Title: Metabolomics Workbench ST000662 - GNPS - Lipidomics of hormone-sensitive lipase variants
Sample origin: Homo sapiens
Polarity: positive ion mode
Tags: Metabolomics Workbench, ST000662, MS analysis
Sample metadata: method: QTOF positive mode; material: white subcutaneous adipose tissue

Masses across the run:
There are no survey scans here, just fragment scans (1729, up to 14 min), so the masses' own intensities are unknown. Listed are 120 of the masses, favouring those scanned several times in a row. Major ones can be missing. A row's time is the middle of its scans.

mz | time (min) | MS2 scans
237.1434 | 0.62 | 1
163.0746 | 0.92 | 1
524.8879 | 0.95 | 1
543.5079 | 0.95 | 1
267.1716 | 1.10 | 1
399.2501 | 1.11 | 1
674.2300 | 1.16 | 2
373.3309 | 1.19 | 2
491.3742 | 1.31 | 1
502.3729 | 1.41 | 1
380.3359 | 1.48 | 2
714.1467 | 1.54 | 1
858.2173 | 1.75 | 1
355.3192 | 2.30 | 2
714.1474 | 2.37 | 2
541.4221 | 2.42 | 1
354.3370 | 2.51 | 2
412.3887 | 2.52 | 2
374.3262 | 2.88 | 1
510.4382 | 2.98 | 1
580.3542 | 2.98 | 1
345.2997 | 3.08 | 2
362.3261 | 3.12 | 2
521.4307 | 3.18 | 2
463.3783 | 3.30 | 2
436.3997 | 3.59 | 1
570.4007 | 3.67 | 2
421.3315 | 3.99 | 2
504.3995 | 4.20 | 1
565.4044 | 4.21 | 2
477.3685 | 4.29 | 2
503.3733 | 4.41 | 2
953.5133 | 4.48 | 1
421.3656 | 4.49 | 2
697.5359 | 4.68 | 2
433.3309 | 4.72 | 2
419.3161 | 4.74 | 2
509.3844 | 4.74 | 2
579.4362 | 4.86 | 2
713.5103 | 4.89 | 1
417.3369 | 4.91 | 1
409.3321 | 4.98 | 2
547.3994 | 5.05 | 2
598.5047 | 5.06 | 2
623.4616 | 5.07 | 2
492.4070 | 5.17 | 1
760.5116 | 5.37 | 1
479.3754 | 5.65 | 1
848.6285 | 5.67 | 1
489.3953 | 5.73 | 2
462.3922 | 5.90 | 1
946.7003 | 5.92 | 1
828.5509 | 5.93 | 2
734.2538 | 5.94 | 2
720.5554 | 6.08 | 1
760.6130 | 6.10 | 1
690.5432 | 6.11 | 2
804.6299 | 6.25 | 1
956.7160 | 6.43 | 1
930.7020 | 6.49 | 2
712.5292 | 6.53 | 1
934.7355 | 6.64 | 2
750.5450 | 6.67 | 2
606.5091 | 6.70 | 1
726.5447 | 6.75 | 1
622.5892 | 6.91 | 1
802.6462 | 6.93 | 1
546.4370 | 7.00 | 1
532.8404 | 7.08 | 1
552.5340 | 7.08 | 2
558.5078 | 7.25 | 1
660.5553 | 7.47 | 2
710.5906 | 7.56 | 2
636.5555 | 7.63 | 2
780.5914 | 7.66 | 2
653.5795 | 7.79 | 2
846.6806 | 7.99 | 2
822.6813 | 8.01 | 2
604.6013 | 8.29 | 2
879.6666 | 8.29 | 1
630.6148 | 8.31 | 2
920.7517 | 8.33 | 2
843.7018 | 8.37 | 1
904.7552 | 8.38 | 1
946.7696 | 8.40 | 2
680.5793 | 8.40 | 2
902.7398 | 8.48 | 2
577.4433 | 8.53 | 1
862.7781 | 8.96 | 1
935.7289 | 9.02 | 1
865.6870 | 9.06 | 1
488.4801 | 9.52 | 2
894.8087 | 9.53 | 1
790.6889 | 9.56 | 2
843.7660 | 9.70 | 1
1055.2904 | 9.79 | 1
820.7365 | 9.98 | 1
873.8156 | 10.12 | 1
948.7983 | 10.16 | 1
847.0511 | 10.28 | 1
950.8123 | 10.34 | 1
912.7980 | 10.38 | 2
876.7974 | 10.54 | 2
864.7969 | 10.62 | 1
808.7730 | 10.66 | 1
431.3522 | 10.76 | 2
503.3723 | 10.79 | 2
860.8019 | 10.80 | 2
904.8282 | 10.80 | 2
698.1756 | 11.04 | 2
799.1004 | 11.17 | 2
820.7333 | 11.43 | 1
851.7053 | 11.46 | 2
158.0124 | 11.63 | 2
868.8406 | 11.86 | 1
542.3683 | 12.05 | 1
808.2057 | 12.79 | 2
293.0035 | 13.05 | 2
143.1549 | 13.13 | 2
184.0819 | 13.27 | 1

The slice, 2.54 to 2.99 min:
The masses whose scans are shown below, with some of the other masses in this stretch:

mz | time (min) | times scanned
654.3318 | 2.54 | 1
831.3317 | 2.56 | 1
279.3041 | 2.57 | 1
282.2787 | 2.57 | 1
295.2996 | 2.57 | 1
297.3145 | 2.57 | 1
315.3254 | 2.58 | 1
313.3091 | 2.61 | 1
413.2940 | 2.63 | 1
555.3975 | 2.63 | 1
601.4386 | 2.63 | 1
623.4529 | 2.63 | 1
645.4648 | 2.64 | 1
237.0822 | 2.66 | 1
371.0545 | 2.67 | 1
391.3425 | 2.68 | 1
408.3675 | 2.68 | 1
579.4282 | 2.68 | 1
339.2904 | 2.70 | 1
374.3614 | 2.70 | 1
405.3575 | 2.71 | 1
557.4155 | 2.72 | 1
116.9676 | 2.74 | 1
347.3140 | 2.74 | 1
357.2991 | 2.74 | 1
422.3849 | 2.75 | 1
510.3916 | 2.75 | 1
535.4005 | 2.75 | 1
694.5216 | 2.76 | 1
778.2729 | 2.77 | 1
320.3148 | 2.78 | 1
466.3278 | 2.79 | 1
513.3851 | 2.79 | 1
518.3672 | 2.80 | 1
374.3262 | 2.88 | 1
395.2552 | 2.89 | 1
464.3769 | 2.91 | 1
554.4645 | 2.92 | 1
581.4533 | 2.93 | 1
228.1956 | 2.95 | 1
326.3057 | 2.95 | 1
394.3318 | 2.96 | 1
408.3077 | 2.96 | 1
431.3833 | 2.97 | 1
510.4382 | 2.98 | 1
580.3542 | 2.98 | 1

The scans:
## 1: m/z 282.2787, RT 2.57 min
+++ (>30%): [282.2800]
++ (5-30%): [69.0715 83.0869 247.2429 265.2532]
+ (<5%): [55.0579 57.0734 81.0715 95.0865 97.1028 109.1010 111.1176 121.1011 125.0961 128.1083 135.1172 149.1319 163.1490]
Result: Tentatively the lipid FA 18:1 amide (C18H35NO, [M+H]+).
Fragment ions:
  282.2800 C18H36NO+ precursor
  265.2532 C18H33O+ (NH3 lost)
  247.2429 C18H31+ (H2O + NH3 lost)
  149.1319 C11H17+
  135.1172 C10H15+
  128.1083 C7H14NO+
  125.0961 C8H13O+
  121.1011 C9H13+
  111.1176 C8H15+
  109.1010 C8H13+
  95.0865 C7H11+

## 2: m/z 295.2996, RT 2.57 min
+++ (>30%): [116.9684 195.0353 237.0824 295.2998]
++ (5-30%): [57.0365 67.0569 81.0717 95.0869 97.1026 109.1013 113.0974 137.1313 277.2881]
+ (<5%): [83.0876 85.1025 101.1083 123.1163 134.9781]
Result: Best ion formula, uncertain: C20H39O+. Some main peaks are unassigned, so the spectrum may be mixed.

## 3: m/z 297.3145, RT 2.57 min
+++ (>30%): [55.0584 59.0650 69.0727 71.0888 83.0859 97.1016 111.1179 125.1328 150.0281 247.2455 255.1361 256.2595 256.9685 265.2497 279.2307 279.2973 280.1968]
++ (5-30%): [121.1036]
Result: Low-mass fragments fit 125.1328 C9H17+, 111.1179 C8H15+, 97.1016 C7H13+, 83.0859 C6H11+.

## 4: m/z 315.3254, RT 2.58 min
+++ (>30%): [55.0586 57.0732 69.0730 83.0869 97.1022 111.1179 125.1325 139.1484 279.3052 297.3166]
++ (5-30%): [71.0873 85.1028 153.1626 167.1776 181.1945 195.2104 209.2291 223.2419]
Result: Ion C20H43O2+, likely [M+H]+ of C20H42O2; structure open.

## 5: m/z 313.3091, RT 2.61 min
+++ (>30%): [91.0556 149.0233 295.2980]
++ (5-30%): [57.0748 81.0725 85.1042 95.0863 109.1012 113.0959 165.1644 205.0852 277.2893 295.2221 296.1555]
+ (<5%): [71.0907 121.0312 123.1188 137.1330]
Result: Ion C20H41O2+, likely [M+H]+ of C20H40O2; structure open.
Fragment ions:
  295.2980 C20H39O+ (H2O lost)
  277.2893 C20H37+ (2 H2O lost)
  165.1644 C12H21+
  137.1330 C10H17+
  113.0959 C7H13O+
  109.1012 C8H13+
  95.0863 C7H11+

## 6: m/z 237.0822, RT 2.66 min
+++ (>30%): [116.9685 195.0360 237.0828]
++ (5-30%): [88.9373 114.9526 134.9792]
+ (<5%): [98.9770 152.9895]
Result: Reads as inorganic or metal-containing ion.

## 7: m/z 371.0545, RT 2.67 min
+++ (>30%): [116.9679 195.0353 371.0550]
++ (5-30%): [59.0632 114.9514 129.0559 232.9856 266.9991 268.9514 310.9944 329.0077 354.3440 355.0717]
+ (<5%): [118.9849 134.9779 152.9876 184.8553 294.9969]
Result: Reads as metal adduct ion. This scan alone may not settle the call.

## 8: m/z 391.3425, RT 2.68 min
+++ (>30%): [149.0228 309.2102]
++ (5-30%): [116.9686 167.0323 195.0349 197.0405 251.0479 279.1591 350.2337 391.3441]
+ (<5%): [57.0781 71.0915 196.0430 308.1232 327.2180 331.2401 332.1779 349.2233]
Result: Best ion formula, uncertain: C22H47O5+. This ion alone may not settle the call.

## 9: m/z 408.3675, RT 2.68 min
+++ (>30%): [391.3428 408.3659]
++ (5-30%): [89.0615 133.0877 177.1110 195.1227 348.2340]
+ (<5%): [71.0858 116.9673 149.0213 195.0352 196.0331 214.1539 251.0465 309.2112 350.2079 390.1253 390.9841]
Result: Tentatively 2-[2-[2-(2-tetradecoxyethoxy)ethoxy]ethoxy]ethanol, CCCCCCCCCCCCCCOCCOCCOCCOCCO or a related isomer (C22H46O5, [M+NH4]+). Likely class: Organooxygen compounds.
Fragment ions:
  408.3659 C22H50NO5+ precursor
  391.3428 C22H47O5+ (NH3 lost)
  195.1227 C8H19O5+

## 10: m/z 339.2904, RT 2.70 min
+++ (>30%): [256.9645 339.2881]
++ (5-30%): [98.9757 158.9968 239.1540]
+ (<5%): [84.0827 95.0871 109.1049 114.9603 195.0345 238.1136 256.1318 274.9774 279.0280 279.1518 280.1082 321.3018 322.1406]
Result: Best ion formula, uncertain: C21H39O3+. This scan alone may not settle the call.

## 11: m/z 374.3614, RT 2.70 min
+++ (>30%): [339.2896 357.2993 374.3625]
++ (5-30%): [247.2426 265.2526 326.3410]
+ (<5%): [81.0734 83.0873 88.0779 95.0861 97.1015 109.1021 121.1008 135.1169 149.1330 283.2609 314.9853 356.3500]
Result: Low-mass fragments fit 149.1330 C11H17+, 135.1169 C10H15+, 121.1008 C9H13+, 95.0861 C7H11+.

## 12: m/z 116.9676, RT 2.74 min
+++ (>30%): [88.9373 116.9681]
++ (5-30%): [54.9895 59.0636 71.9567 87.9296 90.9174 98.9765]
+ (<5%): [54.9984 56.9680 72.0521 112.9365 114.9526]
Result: Reads as inorganic or metal-containing ion.

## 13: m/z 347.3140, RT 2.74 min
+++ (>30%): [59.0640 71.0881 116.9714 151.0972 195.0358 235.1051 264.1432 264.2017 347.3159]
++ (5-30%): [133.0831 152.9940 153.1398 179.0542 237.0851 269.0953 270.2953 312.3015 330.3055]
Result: Best ion formula, uncertain: C20H43O4+. This ion alone may not settle the call.

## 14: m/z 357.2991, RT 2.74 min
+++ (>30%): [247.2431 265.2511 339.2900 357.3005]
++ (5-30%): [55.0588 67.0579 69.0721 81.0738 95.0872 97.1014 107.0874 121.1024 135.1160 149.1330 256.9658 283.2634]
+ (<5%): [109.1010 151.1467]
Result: C21H40O4, seen as [M+H]+: MG 18:1. The chain is known only by its carbons and double bonds.
Fragment ions:
  357.3005 C21H41O4+ precursor
  339.2900 C21H39O3+ (H2O lost)
  283.2634 C18H35O2+ (C3H6O2 lost)
  265.2511 C18H33O+ (C3H8O3 lost)
  247.2431 C18H31+
  149.1330 C11H17+
  135.1160 C10H15+
  121.1024 C9H13+
  109.1010 C8H13+
  97.1014 C7H13+

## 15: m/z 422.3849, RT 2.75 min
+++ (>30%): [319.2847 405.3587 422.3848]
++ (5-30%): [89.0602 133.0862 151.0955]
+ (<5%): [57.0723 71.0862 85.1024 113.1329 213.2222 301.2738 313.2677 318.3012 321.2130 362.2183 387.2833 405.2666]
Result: Ion C23H52NO5+, likely [M+NH4]+ of C23H48O5; structure open. Likely class: Organooxygen compounds.
Fragment ions:
  422.3848 C23H52NO5+ precursor
  405.3587 C23H49O5+ (NH3 lost)
  319.2847 C18H39O4+

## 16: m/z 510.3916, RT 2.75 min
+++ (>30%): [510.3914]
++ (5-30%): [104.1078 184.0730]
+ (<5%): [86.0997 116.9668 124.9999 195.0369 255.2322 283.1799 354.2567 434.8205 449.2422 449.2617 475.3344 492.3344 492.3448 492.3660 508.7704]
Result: Ion C26H57NO6P+, likely [M+H]+ of C26H56NO6P; structure open.
Fragment ions:
  510.3914 C26H57NO6P+ precursor
  255.2322 C16H31O2+
  184.0730 C5H15NO4P+
  124.9999 C2H6O4P+
  104.1078 C5H14NO+

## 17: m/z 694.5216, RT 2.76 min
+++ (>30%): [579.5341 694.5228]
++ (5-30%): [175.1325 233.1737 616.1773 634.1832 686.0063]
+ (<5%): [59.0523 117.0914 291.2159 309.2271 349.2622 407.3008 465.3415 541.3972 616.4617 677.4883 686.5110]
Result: Candidate ion formulas, none certain: C40H72NO8+ 0.08.

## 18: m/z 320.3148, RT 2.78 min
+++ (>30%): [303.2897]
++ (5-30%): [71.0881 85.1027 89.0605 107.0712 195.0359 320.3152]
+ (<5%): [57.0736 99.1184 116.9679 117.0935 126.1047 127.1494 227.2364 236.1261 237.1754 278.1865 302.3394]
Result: Tentatively 2-(2-tetradecoxyethoxy)ethanol, CCCCCCCCCCCCCCOCCOCCO or a related isomer (C18H38O3, [M+NH4]+).
Fragment ions:
  320.3152 C18H42NO3+ precursor
  303.2897 C18H39O3+ (NH3 lost)
  107.0712 C4H11O3+

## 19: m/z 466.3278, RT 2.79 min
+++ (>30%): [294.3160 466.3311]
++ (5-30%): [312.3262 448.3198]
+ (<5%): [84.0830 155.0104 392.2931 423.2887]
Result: Ion C23H49NO6P+, likely [M+H]+ of C23H48NO6P; structure open.
Fragment ions:
  466.3311 C23H49NO6P+ precursor
  448.3198 C23H47NO5P+ (H2O lost)
  392.2931 C20H43NO4P+ (C3H6O2 lost)
  312.3262 C20H42NO+
  294.3160 C20H40N+

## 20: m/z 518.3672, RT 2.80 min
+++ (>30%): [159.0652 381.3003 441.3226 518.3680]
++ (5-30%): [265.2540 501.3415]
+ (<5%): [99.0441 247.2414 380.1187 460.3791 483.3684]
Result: Tentatively 2,3-diacetyloxypropyl 12-acetyloxyoctadecanoate, CCCCCCC(CCCCCCCCCCC(=O)OCC(COC(C)=O)OC(C)=O)OC(C)=O or a related isomer (C27H48O8, [M+NH4]+).
Possible structures for C27H48O8 [M+NH4]+ (probability):
  2,3-diacetyloxypropyl 12-acetyloxyoctadecanoate, CCCCCCC(CCCCCCCCCCC(=O)OCC(COC(C)=O)OC(C)=O)OC(C)=O: 0.39
  1,3-diacetyloxypropan-2-yl 12-acetyloxyoctadecanoate, CCCCCCC(CCCCCCCCCCC(=O)OC(COC(C)=O)COC(C)=O)OC(C)=O: 0.07
  2,3-diacetyloxypropyl 10-acetyloxyoctadecanoate, CCCCCCCCC(CCCCCCCCC(=O)OCC(COC(C)=O)OC(C)=O)OC(C)=O: 0.04
  none of these: 0.50
Fragment ions:
  518.3680 C27H52NO8+ precursor
  501.3415 C27H49O8+ (NH3 lost)
  441.3226 C25H45O6+ (C2H7NO2 lost)
  381.3003 C23H41O4+
  265.2540 C18H33O+
  159.0652 C7H11O4+

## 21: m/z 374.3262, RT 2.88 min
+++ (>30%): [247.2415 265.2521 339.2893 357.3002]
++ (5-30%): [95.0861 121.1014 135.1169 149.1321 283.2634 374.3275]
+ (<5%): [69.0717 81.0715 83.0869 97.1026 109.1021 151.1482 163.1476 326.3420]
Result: Lipid MG 18:1 (C21H40O4, [M+NH4]+); chains and positions are not fixed.
Fragment ions:
  374.3275 C21H44NO4+ precursor
  357.3002 C21H41O4+ (NH3 lost)
  339.2893 C21H39O3+ (H2O + NH3 lost)
  283.2634 C18H35O2+ (C3H9NO2 lost)
  265.2521 C18H33O+
  247.2415 C18H31+
  149.1321 C11H17+
  135.1169 C10H15+
  121.1014 C9H13+
  95.0861 C7H11+

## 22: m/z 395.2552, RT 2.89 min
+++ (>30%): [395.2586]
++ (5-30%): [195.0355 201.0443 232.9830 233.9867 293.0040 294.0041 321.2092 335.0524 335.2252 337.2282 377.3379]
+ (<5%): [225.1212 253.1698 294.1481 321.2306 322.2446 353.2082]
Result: Comes out with scan 21, and the two masses fit one molecule, C21H40O4, as [M+NH4]+ there and [M+K]+ here. That would make the ion C21H40KO4+.

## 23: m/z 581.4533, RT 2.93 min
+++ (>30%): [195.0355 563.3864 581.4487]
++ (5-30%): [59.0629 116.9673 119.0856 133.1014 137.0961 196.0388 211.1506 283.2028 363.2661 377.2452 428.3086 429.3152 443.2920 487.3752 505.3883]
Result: Low-mass fragments fit 133.1014 C10H13+, 119.0856 C9H11+.

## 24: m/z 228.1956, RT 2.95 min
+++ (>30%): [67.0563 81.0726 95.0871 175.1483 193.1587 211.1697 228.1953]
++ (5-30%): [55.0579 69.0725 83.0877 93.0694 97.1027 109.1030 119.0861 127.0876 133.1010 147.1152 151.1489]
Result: The ion is C13H26NO2+. This scan alone may not settle the call.

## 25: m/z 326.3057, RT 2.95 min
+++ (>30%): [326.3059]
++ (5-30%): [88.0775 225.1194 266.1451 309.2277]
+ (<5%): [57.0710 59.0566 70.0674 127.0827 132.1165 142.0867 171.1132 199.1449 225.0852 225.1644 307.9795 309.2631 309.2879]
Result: Best ion formula, uncertain: C20H40NO2+.

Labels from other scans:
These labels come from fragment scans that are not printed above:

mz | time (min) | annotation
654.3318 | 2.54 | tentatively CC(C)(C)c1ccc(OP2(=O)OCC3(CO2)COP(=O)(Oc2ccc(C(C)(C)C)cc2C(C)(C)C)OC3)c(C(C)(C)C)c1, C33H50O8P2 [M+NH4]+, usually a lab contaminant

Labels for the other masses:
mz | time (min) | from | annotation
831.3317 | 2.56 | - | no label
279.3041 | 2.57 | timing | probably [M+H-2H2O]+ of the molecule that gives 315.3254 (C20H42O2)
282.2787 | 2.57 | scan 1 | tentatively FA 18:1 amide, C18H35NO [M+H]+, usually a lab contaminant
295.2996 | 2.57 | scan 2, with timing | probably [M+H-H2O]+ of the molecule that gives 313.3091 (C20H40O2)
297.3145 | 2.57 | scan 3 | no label
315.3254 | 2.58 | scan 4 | probably C20H42O2 [M+H]+
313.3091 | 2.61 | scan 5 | probably C20H40O2 [M+H]+
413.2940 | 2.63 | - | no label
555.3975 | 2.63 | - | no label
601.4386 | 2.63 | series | probably a PEG-type polymer or detergent, one of a series with steps of C2H4O
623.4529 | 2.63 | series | probably a PEG-type polymer or detergent, one of a series with steps of C2H4O
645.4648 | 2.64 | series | probably a PEG-type polymer or detergent, one of a series with steps of C2H4O
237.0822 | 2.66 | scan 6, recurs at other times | probably an inorganic or metal-containing ion (perhaps background, or a peak's tail)
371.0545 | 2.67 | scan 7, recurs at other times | probably a metal adduct ion (perhaps background, or a peak's tail)
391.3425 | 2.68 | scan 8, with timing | probably [M+H]+ of the molecule that gives 408.3675 (C22H46O5), usually a lab contaminant
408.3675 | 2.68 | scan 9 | tentatively 2-[2-[2-(2-tetradecoxyethoxy)ethoxy]ethoxy]ethanol or an isomer, C22H46O5 [M+NH4]+, usually a lab contaminant
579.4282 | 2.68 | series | probably a PEG-type polymer or detergent, one of a series with steps of C2H4O
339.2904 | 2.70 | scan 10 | tentatively C21H39O3+
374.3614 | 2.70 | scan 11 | no label
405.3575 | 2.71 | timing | probably [M+H]+ of the molecule that gives 422.3849 (C23H48O5)
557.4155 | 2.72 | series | probably a PEG-type polymer or detergent, one of a series with steps of C2H4O
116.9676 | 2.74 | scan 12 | probably an inorganic or metal-containing ion
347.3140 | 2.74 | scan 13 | tentatively C20H43O4+
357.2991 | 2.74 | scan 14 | putatively MG 18:1, C21H40O4 [M+H]+
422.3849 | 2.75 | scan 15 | probably C23H48O5 [M+NH4]+
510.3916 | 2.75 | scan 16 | probably C26H56NO6P [M+H]+
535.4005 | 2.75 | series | probably a PEG-type polymer or detergent, one of a series with steps of C2H4O
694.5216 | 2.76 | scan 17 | no label
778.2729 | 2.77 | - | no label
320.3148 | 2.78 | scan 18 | tentatively 2-(2-tetradecoxyethoxy)ethanol or an isomer, C18H38O3 [M+NH4]+, usually a lab contaminant
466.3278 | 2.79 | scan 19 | probably C23H48NO6P [M+H]+
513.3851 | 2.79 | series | probably a PEG-type polymer or detergent, one of a series with steps of C2H4O
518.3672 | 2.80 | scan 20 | tentatively 2,3-diacetyloxypropyl 12-acetyloxyoctadecanoate or an isomer, C27H48O8 [M+NH4]+
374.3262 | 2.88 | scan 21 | MG 18:1, C21H40O4 [M+NH4]+
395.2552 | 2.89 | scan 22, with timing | probably [M+K]+ of the molecule that gives 374.3262 (MG 18:1)
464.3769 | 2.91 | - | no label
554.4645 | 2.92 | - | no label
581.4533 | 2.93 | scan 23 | no label
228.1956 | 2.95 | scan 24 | probably C13H26NO2+
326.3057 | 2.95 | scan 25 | tentatively C20H40NO2+
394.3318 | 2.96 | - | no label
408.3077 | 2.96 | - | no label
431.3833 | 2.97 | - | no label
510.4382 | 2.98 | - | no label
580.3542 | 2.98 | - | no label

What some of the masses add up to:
- At 2.58 min, 2 masses probably come from one molecule, C20H42O2: 315.3254 [M+H]+ and 279.3041 [M+H-2H2O]+.
- At 2.61 min, 2 masses probably come from one molecule, C20H40O2: 313.3091 [M+H]+ and 295.2996 [M+H-H2O]+.
- At 2.68 min, 2 masses probably come from one molecule, tentatively 2-[2-[2-(2-tetradecoxyethoxy)ethoxy]ethoxy]ethanol or an isomer (C22H46O5), usually a lab contaminant: 408.3675 [M+NH4]+ and 391.3425 [M+H]+.
- At 2.75 min, 2 masses probably come from one molecule, C23H48O5: 422.3849 [M+NH4]+ and 405.3575 [M+H]+.
- At 2.88 min, 2 masses probably come from one molecule, MG 18:1 (C21H40O4): 374.3262 [M+NH4]+ and 395.2552 [M+K]+.